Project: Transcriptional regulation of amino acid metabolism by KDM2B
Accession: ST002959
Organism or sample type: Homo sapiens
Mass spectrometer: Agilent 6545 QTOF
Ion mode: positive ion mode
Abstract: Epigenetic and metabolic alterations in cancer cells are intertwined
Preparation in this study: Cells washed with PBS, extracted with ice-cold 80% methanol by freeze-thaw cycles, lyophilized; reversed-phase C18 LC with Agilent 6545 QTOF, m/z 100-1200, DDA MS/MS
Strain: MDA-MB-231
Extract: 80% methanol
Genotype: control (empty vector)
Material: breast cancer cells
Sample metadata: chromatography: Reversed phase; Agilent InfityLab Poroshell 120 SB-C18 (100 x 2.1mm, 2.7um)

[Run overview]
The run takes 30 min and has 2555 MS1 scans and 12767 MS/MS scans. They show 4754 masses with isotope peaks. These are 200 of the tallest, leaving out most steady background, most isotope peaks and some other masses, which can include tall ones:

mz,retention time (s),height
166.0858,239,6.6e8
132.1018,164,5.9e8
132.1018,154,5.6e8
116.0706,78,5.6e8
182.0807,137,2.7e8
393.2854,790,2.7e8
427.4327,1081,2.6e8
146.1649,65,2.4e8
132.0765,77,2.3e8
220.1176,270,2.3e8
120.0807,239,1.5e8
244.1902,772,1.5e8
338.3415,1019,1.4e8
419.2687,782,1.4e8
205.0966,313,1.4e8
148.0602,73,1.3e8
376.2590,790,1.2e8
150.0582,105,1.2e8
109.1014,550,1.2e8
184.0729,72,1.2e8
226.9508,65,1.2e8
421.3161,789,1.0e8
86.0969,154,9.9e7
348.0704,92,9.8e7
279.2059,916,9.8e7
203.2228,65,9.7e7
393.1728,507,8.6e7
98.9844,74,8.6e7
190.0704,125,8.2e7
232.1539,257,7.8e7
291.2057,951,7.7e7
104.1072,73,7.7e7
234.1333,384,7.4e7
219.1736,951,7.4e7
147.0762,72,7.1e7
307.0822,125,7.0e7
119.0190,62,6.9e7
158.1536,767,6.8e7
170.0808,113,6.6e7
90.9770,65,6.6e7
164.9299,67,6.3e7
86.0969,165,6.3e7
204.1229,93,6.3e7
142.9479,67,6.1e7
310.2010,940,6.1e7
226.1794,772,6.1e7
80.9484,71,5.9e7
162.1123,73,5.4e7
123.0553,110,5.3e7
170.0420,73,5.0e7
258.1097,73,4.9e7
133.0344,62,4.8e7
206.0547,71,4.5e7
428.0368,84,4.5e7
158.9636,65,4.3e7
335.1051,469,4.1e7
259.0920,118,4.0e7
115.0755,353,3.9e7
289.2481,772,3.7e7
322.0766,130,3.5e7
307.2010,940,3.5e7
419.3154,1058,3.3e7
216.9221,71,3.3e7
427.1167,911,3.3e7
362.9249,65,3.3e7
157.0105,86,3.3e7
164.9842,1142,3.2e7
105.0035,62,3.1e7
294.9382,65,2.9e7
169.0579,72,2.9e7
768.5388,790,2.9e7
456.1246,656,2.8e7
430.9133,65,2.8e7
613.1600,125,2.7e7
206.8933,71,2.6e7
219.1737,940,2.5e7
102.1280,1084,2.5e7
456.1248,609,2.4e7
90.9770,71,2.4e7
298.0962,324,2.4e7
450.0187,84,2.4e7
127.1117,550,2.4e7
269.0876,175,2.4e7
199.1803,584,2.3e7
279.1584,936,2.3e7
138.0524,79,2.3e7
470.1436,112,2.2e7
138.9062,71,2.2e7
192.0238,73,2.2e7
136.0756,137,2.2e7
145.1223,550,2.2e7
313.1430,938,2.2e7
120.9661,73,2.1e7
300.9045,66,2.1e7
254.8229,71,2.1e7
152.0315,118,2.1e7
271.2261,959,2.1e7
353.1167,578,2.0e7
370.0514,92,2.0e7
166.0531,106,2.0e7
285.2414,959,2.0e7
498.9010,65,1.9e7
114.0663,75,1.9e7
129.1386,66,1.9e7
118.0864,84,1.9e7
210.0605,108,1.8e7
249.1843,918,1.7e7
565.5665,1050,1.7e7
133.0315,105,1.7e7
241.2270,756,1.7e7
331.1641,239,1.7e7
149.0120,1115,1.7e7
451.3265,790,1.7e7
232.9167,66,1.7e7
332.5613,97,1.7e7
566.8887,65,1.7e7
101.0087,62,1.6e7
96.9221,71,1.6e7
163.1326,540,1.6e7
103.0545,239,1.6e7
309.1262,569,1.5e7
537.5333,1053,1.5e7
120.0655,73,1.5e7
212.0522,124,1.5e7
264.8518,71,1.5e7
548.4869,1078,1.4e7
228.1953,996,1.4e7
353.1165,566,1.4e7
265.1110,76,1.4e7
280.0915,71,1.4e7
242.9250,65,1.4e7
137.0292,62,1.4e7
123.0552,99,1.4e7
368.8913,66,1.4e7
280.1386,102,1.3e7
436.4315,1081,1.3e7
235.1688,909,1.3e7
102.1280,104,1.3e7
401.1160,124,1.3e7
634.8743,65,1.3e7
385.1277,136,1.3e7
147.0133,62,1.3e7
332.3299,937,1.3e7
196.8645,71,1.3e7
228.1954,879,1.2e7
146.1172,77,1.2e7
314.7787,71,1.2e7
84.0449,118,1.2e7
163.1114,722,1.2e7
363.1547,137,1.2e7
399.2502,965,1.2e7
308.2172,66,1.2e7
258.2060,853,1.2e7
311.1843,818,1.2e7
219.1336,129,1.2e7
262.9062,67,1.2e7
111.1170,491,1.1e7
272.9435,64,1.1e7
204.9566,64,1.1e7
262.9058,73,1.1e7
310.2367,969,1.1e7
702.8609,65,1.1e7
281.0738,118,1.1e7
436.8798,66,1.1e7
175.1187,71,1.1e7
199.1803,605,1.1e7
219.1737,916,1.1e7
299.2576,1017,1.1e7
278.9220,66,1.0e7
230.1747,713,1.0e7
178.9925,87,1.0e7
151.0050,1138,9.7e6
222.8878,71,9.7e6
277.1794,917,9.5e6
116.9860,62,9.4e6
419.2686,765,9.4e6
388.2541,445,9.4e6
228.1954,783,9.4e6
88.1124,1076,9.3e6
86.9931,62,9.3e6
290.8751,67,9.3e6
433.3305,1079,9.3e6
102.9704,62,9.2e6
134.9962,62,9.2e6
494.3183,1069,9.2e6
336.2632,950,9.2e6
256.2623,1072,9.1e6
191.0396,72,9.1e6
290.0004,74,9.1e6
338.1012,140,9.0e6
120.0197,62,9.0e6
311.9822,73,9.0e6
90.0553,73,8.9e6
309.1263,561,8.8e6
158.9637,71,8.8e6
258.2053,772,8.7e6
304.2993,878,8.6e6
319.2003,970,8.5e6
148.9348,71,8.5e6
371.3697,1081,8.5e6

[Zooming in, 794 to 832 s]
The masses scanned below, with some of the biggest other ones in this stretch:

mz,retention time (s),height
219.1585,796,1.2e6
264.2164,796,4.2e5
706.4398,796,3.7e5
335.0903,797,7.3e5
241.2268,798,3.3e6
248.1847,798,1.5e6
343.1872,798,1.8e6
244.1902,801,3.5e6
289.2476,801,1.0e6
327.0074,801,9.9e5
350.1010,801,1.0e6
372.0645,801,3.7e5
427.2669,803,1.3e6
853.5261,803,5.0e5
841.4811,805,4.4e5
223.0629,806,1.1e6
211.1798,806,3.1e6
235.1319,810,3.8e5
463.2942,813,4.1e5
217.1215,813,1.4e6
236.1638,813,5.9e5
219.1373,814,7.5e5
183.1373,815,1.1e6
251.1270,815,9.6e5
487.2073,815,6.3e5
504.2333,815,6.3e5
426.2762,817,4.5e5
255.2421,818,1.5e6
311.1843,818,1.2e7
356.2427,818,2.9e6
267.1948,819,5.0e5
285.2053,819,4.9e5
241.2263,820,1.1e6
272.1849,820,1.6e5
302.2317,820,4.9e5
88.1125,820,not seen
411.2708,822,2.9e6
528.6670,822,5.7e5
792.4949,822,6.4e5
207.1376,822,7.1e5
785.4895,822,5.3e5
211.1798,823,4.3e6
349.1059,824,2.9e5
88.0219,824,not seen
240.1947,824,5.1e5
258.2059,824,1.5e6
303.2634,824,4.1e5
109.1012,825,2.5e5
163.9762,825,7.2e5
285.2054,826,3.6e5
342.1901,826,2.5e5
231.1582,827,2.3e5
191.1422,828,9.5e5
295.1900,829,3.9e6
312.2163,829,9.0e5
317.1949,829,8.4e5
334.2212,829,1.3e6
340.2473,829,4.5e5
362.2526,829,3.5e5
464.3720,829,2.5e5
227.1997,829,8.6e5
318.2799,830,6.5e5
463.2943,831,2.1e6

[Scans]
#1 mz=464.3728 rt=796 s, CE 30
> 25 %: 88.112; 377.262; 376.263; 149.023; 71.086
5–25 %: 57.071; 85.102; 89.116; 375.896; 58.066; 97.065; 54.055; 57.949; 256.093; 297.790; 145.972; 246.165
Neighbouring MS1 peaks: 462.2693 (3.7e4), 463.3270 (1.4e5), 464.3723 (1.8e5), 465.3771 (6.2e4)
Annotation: The ion is C28H50NO4+. Estimated probability 0.96.
Peak formulas, by exact mass: 57.071 C4H9+ | 71.086 C5H11+ | 85.102 C6H13+ | 97.065 C6H9O+ | 149.023 C8H5O3+ | 376.263 C23H36O4+•

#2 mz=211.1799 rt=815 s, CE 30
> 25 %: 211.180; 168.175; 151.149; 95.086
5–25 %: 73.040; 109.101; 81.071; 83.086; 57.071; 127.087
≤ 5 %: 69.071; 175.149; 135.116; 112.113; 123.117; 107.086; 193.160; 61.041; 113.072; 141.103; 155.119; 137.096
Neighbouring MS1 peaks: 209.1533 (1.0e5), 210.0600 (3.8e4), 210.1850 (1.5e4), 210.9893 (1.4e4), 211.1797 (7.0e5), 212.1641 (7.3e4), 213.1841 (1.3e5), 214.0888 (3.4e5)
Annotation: C12H23N2O+; most likely C12H22N2O as [M+H]+. No structure assigned. Estimated probability 0.94.
Peak formulas, by exact mass: 57.071 C4H9+ | 69.071 C5H9+ | 73.040 C2H5N2O+ | 81.071 C6H9+ | 83.086 C6H11+ | 95.086 C7H11+ | 107.086 C8H11+ | 109.101 C8H13+ | 112.113 C7H14N+ loss of C5H9NO | 113.072 C5H9N2O+ loss of C7H14 | 123.117 C9H15+ loss of C3H8N2O | 127.087 C6H11N2O+ loss of C6H12 | 137.096 C9H13O+ loss of C3H10N2 | 141.103 C7H13N2O+ loss of C5H10 | 151.149 C11H19+ loss of CH4N2O | 155.119 C8H15N2O+ loss of C4H8 | 168.175 C11H22N+ loss of HNCO | 211.180 precursor

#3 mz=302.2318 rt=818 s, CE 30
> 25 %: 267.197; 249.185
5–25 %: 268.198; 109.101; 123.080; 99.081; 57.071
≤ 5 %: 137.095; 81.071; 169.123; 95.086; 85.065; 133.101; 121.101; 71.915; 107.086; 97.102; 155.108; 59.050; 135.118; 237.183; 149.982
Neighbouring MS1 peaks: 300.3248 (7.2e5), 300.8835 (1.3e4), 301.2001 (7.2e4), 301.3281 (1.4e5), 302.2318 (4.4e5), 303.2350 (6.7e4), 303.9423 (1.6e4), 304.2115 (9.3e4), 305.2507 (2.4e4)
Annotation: C16H32NO4+; most likely C16H28O4 as [M+NH4]+. No structure assigned. Estimated probability 0.95.
Peak formulas, by exact mass: 57.071 C4H9+ | 81.071 C6H9+ | 95.086 C7H11+ | 99.081 C6H11O+ | 109.101 C8H13+ | 123.080 C8H11O+ | 169.123 C10H17O2+ | 267.197 C16H27O3+ loss of H2O + NH3

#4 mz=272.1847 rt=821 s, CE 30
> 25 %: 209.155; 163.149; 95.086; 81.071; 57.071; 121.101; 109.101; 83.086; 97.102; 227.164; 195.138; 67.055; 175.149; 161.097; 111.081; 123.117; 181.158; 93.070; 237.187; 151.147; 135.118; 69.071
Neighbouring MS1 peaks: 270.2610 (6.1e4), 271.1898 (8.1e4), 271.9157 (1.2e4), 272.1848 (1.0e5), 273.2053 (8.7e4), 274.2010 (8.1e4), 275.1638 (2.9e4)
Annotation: The ion is C14H26NO4+. Estimated probability 0.97.
Peak formulas, by exact mass: 57.071 C4H9+ | 67.055 C5H7+ | 69.071 C5H9+ | 81.071 C6H9+ | 83.086 C6H11+ | 93.070 C7H9+ | 95.086 C7H11+ | 97.102 C7H13+ | 109.101 C8H13+ | 111.081 C7H11O+ | 121.101 C9H13+ | 123.117 C9H15+ | 135.118 C10H15+ | 161.097 C11H13O+ | 163.149 C12H19+ | 175.149 C13H19+ | 181.158 C12H21O+ loss of C2H5NO3 | 195.138 C12H19O2+ loss of C2H7NO2 | 209.155 C13H21O2+ loss of CH5NO2

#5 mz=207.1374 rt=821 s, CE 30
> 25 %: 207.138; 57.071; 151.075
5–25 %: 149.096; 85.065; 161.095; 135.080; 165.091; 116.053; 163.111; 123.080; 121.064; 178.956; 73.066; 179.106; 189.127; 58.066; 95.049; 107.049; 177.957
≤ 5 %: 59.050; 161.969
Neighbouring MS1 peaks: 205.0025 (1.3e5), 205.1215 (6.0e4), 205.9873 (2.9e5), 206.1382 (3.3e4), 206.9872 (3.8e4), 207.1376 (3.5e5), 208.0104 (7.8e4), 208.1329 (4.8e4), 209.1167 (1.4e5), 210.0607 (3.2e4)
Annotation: C13H19O2+; most likely C13H18O2 as [M+H]+. No structure assigned. Estimated probability 0.92.
Peak formulas, by exact mass: 57.071 C4H9+ | 59.050 C3H7O+ | 73.066 C4H9O+ | 85.065 C5H9O+ | 95.049 C6H7O+ | 107.049 C7H7O+ | 121.064 C8H9O+ loss of C5H10O | 123.080 C8H11O+ loss of C5H8O | 135.080 C9H11O+ loss of C4H8O | 149.096 C10H13O+ loss of C3H6O | 151.075 C9H11O2+ loss of C4H8 | 165.091 C10H13O2+ loss of C3H6 | 207.138 precursor

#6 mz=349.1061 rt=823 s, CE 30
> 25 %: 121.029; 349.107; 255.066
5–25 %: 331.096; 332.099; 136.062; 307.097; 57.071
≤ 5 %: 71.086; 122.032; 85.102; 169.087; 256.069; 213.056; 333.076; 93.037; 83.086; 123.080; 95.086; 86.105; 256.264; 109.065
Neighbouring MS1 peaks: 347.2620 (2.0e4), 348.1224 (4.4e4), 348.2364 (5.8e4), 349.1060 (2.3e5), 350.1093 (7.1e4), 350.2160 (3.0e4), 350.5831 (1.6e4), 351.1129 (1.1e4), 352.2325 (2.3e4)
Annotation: C21H17O5+; most likely C21H16O5 as [M+H]+. No structure assigned. Estimated probability 0.90.
Peak formulas, by exact mass: 121.029 C7H5O2+ | 255.066 C15H11O4+ loss of C6H6O | 307.097 C19H15O4+ loss of C2H2O | 349.107 precursor

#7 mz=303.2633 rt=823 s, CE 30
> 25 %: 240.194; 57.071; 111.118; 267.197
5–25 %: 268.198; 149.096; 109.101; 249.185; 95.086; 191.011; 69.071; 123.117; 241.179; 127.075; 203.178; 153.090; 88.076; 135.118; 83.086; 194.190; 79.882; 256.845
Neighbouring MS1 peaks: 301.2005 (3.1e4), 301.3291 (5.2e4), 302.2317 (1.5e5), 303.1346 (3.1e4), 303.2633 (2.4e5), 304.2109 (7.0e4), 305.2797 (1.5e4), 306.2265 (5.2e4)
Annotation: Low-mass fragments fit 111.118 C8H15+, 95.086 C7H11+, 88.076 C4H10NO+, 83.086 C6H11+. No formula scored well. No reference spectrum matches.

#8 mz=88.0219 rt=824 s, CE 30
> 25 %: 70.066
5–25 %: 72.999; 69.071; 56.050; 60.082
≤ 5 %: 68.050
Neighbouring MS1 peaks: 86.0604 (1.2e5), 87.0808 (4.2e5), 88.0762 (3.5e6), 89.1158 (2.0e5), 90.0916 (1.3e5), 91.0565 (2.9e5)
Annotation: Low-mass fragments fit 56.050 C3H6N+. No formula scored well. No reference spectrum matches.

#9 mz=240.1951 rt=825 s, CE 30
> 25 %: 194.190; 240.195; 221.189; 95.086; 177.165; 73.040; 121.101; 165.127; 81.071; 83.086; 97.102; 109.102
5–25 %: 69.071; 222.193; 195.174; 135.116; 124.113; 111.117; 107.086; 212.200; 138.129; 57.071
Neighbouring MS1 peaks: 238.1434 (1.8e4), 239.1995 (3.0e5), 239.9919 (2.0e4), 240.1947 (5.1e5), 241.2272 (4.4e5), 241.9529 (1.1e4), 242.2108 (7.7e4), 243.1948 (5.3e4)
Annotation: Mass differences fit CH3NO to 195.174, CH2O2 to 194.190. Low-mass fragments fit 138.129 C9H16N+, 124.113 C8H14N+, 121.101 C9H13+, 109.102 C8H13+, 107.086 C8H11+, 97.102 C7H13+, 95.086 C7H11+, 83.086 C6H11+. No formula scored well. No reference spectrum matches.

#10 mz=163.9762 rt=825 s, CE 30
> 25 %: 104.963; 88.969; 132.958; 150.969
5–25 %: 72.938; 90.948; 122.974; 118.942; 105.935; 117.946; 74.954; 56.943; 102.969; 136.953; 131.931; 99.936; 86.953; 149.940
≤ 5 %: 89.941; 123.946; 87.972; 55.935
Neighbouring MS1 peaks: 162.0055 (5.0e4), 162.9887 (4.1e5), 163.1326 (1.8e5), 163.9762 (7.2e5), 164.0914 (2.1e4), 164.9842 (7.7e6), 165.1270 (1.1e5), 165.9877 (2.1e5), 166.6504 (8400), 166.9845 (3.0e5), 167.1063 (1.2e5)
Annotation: Reads as inorganic or metal-containing ion. Estimated probability 0.80.

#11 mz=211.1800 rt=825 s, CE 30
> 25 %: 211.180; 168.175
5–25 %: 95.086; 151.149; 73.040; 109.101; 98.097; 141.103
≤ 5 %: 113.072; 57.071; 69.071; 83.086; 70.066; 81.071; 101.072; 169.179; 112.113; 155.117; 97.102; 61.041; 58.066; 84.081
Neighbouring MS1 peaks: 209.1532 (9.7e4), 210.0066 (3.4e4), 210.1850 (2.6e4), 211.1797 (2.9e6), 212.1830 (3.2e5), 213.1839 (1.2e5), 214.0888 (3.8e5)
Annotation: The ion is C12H23N2O+. Estimated probability 0.97.
Peak formulas, by exact mass: 57.071 C4H9+ | 69.071 C5H9+ | 70.066 C4H8N+ | 73.040 C2H5N2O+ | 81.071 C6H9+ | 83.086 C6H11+ | 95.086 C7H11+ | 98.097 C6H12N+ | 101.072 C4H9N2O+ | 109.101 C8H13+ | 112.113 C7H14N+ loss of C5H9NO | 113.072 C5H9N2O+ loss of C7H14 | 141.103 C7H13N2O+ loss of C5H10 | 151.149 C11H19+ loss of CH4N2O | 168.175 C11H22N+ loss of HNCO | 211.180 precursor

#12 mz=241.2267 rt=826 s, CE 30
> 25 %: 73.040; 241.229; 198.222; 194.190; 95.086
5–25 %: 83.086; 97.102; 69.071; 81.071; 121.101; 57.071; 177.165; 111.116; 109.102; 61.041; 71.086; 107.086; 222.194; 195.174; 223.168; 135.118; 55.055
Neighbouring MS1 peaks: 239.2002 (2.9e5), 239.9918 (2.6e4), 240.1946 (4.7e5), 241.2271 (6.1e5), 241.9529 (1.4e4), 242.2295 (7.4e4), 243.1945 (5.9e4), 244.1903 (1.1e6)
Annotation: Tentative composition C14H29N2O+. Estimated probability 0.76.
Peak formulas, by exact mass: 55.055 C4H7+ | 57.071 C4H9+ | 69.071 C5H9+ | 71.086 C5H11+ | 73.040 C2H5N2O+ | 81.071 C6H9+ | 83.086 C6H11+ | 95.086 C7H11+ | 97.102 C7H13+ | 107.086 C8H11+ | 109.102 C8H13+ | 111.116 C8H15+ | 121.101 C9H13+ | 177.165 C13H21+ | 198.222 C13H28N+ loss of HNCO | 241.229 precursor

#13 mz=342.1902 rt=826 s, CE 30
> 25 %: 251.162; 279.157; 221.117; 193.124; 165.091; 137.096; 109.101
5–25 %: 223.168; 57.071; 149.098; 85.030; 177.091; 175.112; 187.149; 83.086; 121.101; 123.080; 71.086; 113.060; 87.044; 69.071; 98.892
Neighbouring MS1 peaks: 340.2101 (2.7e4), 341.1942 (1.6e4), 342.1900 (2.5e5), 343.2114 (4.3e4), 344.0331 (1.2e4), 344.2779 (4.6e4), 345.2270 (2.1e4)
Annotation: Tentative composition C17H28NO6+. A better scan would help confirm this. Estimated probability 0.79.
Peak formulas, by exact mass: 57.071 C4H9+ | 69.071 C5H9+ | 71.086 C5H11+ | 83.086 C6H11+ | 85.030 C4H5O2+ | 87.044 C4H7O2+ | 109.101 C8H13+ | 113.060 C6H9O2+ | 121.101 C9H13+ | 123.080 C8H11O+ | 137.096 C9H13O+ | 149.098 C10H13O+ | 165.091 C10H13O2+ | 175.112 C12H15O+ | 177.091 C11H13O2+ | 187.149 C14H19+ | 193.124 C12H17O2+ | 221.117 C13H17O3+

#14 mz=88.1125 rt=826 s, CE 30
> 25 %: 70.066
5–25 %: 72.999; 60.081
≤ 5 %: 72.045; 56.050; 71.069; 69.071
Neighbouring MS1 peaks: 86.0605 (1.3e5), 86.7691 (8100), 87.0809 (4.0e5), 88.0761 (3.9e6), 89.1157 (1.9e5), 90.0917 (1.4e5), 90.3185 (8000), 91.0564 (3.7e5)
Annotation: Low-mass fragments fit 60.081 C3H10N+. No formula scored well. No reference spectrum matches.

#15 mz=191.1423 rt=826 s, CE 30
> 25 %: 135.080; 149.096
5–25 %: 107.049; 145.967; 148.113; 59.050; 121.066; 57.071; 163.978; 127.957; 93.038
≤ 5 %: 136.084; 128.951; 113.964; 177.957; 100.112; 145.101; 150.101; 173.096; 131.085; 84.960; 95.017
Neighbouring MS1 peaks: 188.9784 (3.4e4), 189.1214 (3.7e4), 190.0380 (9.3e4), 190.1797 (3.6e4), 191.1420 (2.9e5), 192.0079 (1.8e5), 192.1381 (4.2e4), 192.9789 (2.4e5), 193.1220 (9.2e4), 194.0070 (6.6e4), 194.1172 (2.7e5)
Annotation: C13H19O+; most likely C13H18O as [M+H]+. No structure assigned. Estimated probability 0.78.
Peak formulas, by exact mass: 57.071 C4H9+ | 59.050 C3H7O+ | 107.049 C7H7O+ loss of C6H12 | 121.066 C8H9O+ loss of C5H10 | 135.080 C9H11O+ loss of C4H8 | 149.096 C10H13O+ loss of C3H6

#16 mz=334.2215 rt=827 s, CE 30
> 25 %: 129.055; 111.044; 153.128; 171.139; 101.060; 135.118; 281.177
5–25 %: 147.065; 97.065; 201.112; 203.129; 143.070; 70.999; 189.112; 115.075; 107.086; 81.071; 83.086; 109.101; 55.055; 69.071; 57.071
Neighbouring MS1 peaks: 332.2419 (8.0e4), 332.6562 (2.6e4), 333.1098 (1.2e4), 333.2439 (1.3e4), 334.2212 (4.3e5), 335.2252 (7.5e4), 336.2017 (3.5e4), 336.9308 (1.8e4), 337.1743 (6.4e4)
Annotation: C16H32NO6+; most likely C16H28O6 as [M+NH4]+. No structure assigned. Estimated probability 0.99.
Peak formulas, by exact mass: 55.055 C4H7+ | 57.071 C4H9+ | 69.071 C5H9+ | 81.071 C6H9+ | 83.086 C6H11+ | 97.065 C6H9O+ | 101.060 C5H9O2+ | 107.086 C8H11+ | 109.101 C8H13+ | 111.044 C6H7O2+ | 115.075 C6H11O2+ | 129.055 C6H9O3+ | 135.118 C10H15+ | 143.070 C7H11O3+ | 147.065 C6H11O4+ | 153.128 C10H17O+ | 171.139 C10H19O2+ | 189.112 C9H17O4+ | 203.129 C10H19O4+ | 281.177 C16H25O4+ loss of 2 H2O + NH3
Ranked candidates for C16H28O6 [M+NH4]+: O=C(O)CCCCCCCCCOC(=O)CCCCC(=O)O (in silico), p=13% | something else, p=87%

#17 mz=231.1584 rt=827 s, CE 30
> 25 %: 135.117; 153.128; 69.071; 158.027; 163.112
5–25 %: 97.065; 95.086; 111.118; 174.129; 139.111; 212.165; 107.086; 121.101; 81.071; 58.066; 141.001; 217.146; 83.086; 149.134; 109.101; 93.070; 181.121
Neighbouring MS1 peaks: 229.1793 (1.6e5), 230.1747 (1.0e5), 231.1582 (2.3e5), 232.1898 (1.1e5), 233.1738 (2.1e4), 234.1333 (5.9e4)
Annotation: C12H23O4+; most likely C12H22O4 as [M+H]+. No structure assigned. Estimated probability 0.98.
Peak formulas, by exact mass: 69.071 C5H9+ | 81.071 C6H9+ | 83.086 C6H11+ | 93.070 C7H9+ | 95.086 C7H11+ | 97.065 C6H9O+ | 107.086 C8H11+ | 109.101 C8H13+ | 111.118 C8H15+ | 121.101 C9H13+ | 135.117 C10H15+ | 139.111 C9H15O+ loss of C3H8O3 | 149.134 C11H17+ | 153.128 C10H17O+ loss of C2H6O3 | 163.112 C11H15O+
Ranked candidates for C12H22O4 [M+H]+: Dodecanedioic acid, O=C(O)CCCCCCCCCCC(=O)O, p=28% | 11-methoxy-11-oxoundecanoic acid, COC(=O)CCCCCCCCCC(=O)O, p=12% | something else, p=60%

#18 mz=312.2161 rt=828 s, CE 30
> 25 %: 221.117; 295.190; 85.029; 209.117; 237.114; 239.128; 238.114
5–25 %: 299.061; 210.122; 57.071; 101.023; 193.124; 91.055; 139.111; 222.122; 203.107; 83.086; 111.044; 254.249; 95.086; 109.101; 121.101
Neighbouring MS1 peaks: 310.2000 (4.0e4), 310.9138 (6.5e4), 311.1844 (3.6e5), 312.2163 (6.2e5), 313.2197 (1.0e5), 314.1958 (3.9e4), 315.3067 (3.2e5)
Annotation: C17H30NO4+; most likely C17H26O4 as [M+NH4]+. No structure assigned.

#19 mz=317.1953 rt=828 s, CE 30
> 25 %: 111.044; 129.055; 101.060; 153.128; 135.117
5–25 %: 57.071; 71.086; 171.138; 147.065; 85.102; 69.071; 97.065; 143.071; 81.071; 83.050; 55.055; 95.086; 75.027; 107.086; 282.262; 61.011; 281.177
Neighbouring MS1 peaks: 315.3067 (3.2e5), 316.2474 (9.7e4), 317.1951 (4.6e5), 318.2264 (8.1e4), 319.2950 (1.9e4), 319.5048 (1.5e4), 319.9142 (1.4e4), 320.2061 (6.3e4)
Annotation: Comes out with scan 16, and the two masses fit one molecule, C16H28O6, as [M+NH4]+ there and [M+H]+ here. That would make the ion C16H29O6+.
Peak formulas, by exact mass: 55.055 C4H7+ | 57.071 C4H9+ | 69.071 C5H9+ | 71.086 C5H11+ | 81.071 C6H9+ | 83.050 C5H7O+ | 85.102 C6H13+ | 95.086 C7H11+ | 97.065 C6H9O+ | 101.060 C5H9O2+ | 107.086 C8H11+ | 111.044 C6H7O2+ | 129.055 C6H9O3+ | 135.117 C10H15+ | 143.071 C7H11O3+ | 147.065 C6H11O4+ | 153.128 C10H17O+ | 171.138 C10H19O2+

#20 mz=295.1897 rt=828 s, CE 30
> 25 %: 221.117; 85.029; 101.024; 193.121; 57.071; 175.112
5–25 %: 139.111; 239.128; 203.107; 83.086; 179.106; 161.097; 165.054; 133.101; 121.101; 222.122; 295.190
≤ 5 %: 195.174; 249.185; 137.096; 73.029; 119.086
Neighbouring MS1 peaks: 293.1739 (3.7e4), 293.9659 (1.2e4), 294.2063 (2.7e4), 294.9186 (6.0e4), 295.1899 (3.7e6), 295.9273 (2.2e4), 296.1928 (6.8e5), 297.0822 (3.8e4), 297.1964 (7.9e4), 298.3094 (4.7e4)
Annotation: Comes out with scan 18, and the two masses fit one molecule, C17H26O4, as [M+NH4]+ there and [M+H]+ here. That would make the ion C17H27O4+.
Peak formulas, by exact mass: 57.071 C4H9+ | 83.086 C6H11+ | 85.029 C4H5O2+ | 101.024 C4H5O3+ | 121.101 C9H13+ | 133.101 C10H13+ | 139.111 C9H15O+ | 161.097 C11H13O+ | 165.054 C9H9O3+ | 175.112 C12H15O+ | 195.174 C13H23O+ | 221.117 C13H17O3+ loss of C4H10O | 239.128 C13H19O4+ loss of C4H8 | 249.185 C16H25O2+ loss of CH2O2 | 295.190 precursor

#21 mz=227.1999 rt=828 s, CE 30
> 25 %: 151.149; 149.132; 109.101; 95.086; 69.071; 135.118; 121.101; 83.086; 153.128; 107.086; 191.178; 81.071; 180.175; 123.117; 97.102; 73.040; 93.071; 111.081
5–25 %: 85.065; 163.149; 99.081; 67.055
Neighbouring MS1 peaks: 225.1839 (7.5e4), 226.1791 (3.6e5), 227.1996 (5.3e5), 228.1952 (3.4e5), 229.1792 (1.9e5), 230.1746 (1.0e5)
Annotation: C14H27O2+; most likely C14H26O2 as [M+H]+. No structure assigned. Estimated probability 0.93.
Peak formulas, by exact mass: 67.055 C5H7+ | 69.071 C5H9+ | 81.071 C6H9+ | 83.086 C6H11+ | 85.065 C5H9O+ | 93.071 C7H9+ | 95.086 C7H11+ | 97.102 C7H13+ | 99.081 C6H11O+ | 107.086 C8H11+ | 109.101 C8H13+ | 111.081 C7H11O+ | 121.101 C9H13+ | 123.117 C9H15+ | 151.149 C11H19+ loss of C3H8O2 | 153.128 C10H17O+ loss of C4H10O | 163.149 C12H19+

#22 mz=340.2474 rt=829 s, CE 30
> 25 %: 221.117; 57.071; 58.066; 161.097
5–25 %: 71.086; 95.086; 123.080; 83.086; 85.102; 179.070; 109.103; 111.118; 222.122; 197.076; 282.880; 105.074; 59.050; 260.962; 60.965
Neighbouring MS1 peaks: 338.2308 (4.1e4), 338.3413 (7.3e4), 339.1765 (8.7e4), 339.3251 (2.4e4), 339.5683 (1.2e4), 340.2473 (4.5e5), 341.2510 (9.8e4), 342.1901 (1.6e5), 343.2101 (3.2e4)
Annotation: The ion is C19H34NO4+. Estimated probability 1.00.
Peak formulas, by exact mass: 57.071 C4H9+ | 59.050 C3H7O+ | 71.086 C5H11+ | 83.086 C6H11+ | 85.102 C6H13+ | 95.086 C7H11+ | 109.103 C8H13+ | 111.118 C8H15+ | 123.080 C8H11O+ | 161.097 C11H13O+

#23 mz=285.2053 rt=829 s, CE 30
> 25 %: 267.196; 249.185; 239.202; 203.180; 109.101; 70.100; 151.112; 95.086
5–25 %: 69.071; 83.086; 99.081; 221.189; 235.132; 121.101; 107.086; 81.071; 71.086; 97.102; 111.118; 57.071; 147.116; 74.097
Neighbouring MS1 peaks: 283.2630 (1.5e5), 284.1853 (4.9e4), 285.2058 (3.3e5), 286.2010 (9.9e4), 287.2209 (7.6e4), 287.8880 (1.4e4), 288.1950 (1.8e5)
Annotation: The ion is C16H29O4+. Estimated probability 1.00.
Peak formulas, by exact mass: 57.071 C4H9+ | 69.071 C5H9+ | 71.086 C5H11+ | 81.071 C6H9+ | 83.086 C6H11+ | 95.086 C7H11+ | 97.102 C7H13+ | 99.081 C6H11O+ | 107.086 C8H11+ | 109.101 C8H13+ | 111.118 C8H15+ | 121.101 C9H13+ | 151.112 C10H15O+ | 203.180 C15H23+ | 239.202 C15H27O2+ loss of CH2O2 | 267.196 C16H27O3+ loss of H2O

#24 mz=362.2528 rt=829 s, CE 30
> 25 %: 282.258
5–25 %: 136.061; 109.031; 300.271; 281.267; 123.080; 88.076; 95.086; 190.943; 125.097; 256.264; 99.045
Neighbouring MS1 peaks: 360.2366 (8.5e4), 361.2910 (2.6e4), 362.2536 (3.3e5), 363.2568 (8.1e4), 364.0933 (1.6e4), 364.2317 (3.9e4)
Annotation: Tentative composition C18H36NO6+. A better scan would help confirm this.

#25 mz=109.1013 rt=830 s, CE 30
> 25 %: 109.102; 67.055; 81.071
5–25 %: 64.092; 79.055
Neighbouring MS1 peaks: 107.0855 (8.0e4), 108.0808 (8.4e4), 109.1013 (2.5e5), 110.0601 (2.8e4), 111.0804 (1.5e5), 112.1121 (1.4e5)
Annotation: The ion is C8H13+. Estimated probability 1.00.
Peak formulas, by exact mass: 67.055 C5H7+ loss of C3H6 | 79.055 C6H7+ loss of C2H6 | 81.071 C6H9+ loss of C2H4 | 109.102 precursor

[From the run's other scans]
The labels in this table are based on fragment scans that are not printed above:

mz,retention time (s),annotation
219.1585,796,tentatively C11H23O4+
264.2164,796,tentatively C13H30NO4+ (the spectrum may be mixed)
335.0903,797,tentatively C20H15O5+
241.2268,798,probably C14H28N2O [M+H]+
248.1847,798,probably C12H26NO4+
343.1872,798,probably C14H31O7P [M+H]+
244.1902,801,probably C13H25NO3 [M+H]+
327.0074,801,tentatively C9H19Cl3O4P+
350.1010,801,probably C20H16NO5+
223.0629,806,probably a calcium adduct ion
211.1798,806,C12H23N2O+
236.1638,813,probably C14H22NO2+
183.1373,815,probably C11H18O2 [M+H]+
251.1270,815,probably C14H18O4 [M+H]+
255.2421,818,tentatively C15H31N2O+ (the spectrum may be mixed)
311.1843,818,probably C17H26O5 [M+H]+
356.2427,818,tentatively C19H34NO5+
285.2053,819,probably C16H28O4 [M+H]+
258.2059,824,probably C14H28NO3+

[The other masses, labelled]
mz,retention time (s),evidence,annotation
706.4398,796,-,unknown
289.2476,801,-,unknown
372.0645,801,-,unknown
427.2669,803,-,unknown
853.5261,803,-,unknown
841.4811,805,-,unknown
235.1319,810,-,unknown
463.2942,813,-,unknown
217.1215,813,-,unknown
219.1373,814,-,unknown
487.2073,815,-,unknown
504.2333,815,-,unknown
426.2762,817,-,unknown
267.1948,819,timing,probably [M+H-H2O]+ of the molecule that gives 285.2053 (C16H28O4)
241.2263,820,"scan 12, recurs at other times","tentatively C14H29N2O+ (perhaps background, or a peak's tail)"
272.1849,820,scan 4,C14H26NO4+
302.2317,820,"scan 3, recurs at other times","probably C16H28O4 [M+NH4]+ (perhaps background, or a peak's tail)"
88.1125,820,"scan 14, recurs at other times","unknown (perhaps background, or a peak's tail)"
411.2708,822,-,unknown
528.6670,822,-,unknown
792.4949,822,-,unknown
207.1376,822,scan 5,probably C13H18O2 [M+H]+
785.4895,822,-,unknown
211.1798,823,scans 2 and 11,probably C12H22N2O [M+H]+
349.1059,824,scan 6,probably C21H16O5 [M+H]+
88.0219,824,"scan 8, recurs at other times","unknown (perhaps background, or a peak's tail)"
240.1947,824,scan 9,unknown
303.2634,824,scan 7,unknown
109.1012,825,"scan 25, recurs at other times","C8H13+ (perhaps background, or a peak's tail)"
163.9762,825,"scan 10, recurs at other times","probably an inorganic or metal-containing ion (perhaps background, or a peak's tail)"
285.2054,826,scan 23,C16H29O4+
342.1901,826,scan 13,tentatively C17H28NO6+
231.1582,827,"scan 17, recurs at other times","probably C12H22O4 [M+H]+ (perhaps background, or a peak's tail)"
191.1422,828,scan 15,probably C13H18O [M+H]+
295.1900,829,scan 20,probably C17H26O4 [M+H]+
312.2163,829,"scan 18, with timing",probably [M+NH4]+ of the molecule that gives 295.1900 (C17H26O4)
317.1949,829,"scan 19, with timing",probably [M+H]+ of the molecule that gives 334.2212 (C16H28O6)
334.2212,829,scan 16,probably C16H28O6 [M+NH4]+
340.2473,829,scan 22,C19H34NO4+
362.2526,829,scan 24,tentatively C18H36NO6+
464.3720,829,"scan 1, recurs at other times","C28H50NO4+ (perhaps background, or a peak's tail)"
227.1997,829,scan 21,probably C14H26O2 [M+H]+
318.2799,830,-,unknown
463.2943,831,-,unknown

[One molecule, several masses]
- At 819 s, 2 masses probably come from one molecule, C16H28O4: 285.2053 [M+H]+ and 267.1948 [M+H-H2O]+.
- At 829 s, 2 masses probably come from one molecule, C17H26O4: 295.1900 [M+H]+ and 312.2163 [M+NH4]+.
- At 829 s, 2 masses probably come from one molecule, C16H28O6: 334.2212 [M+NH4]+ and 317.1949 [M+H]+.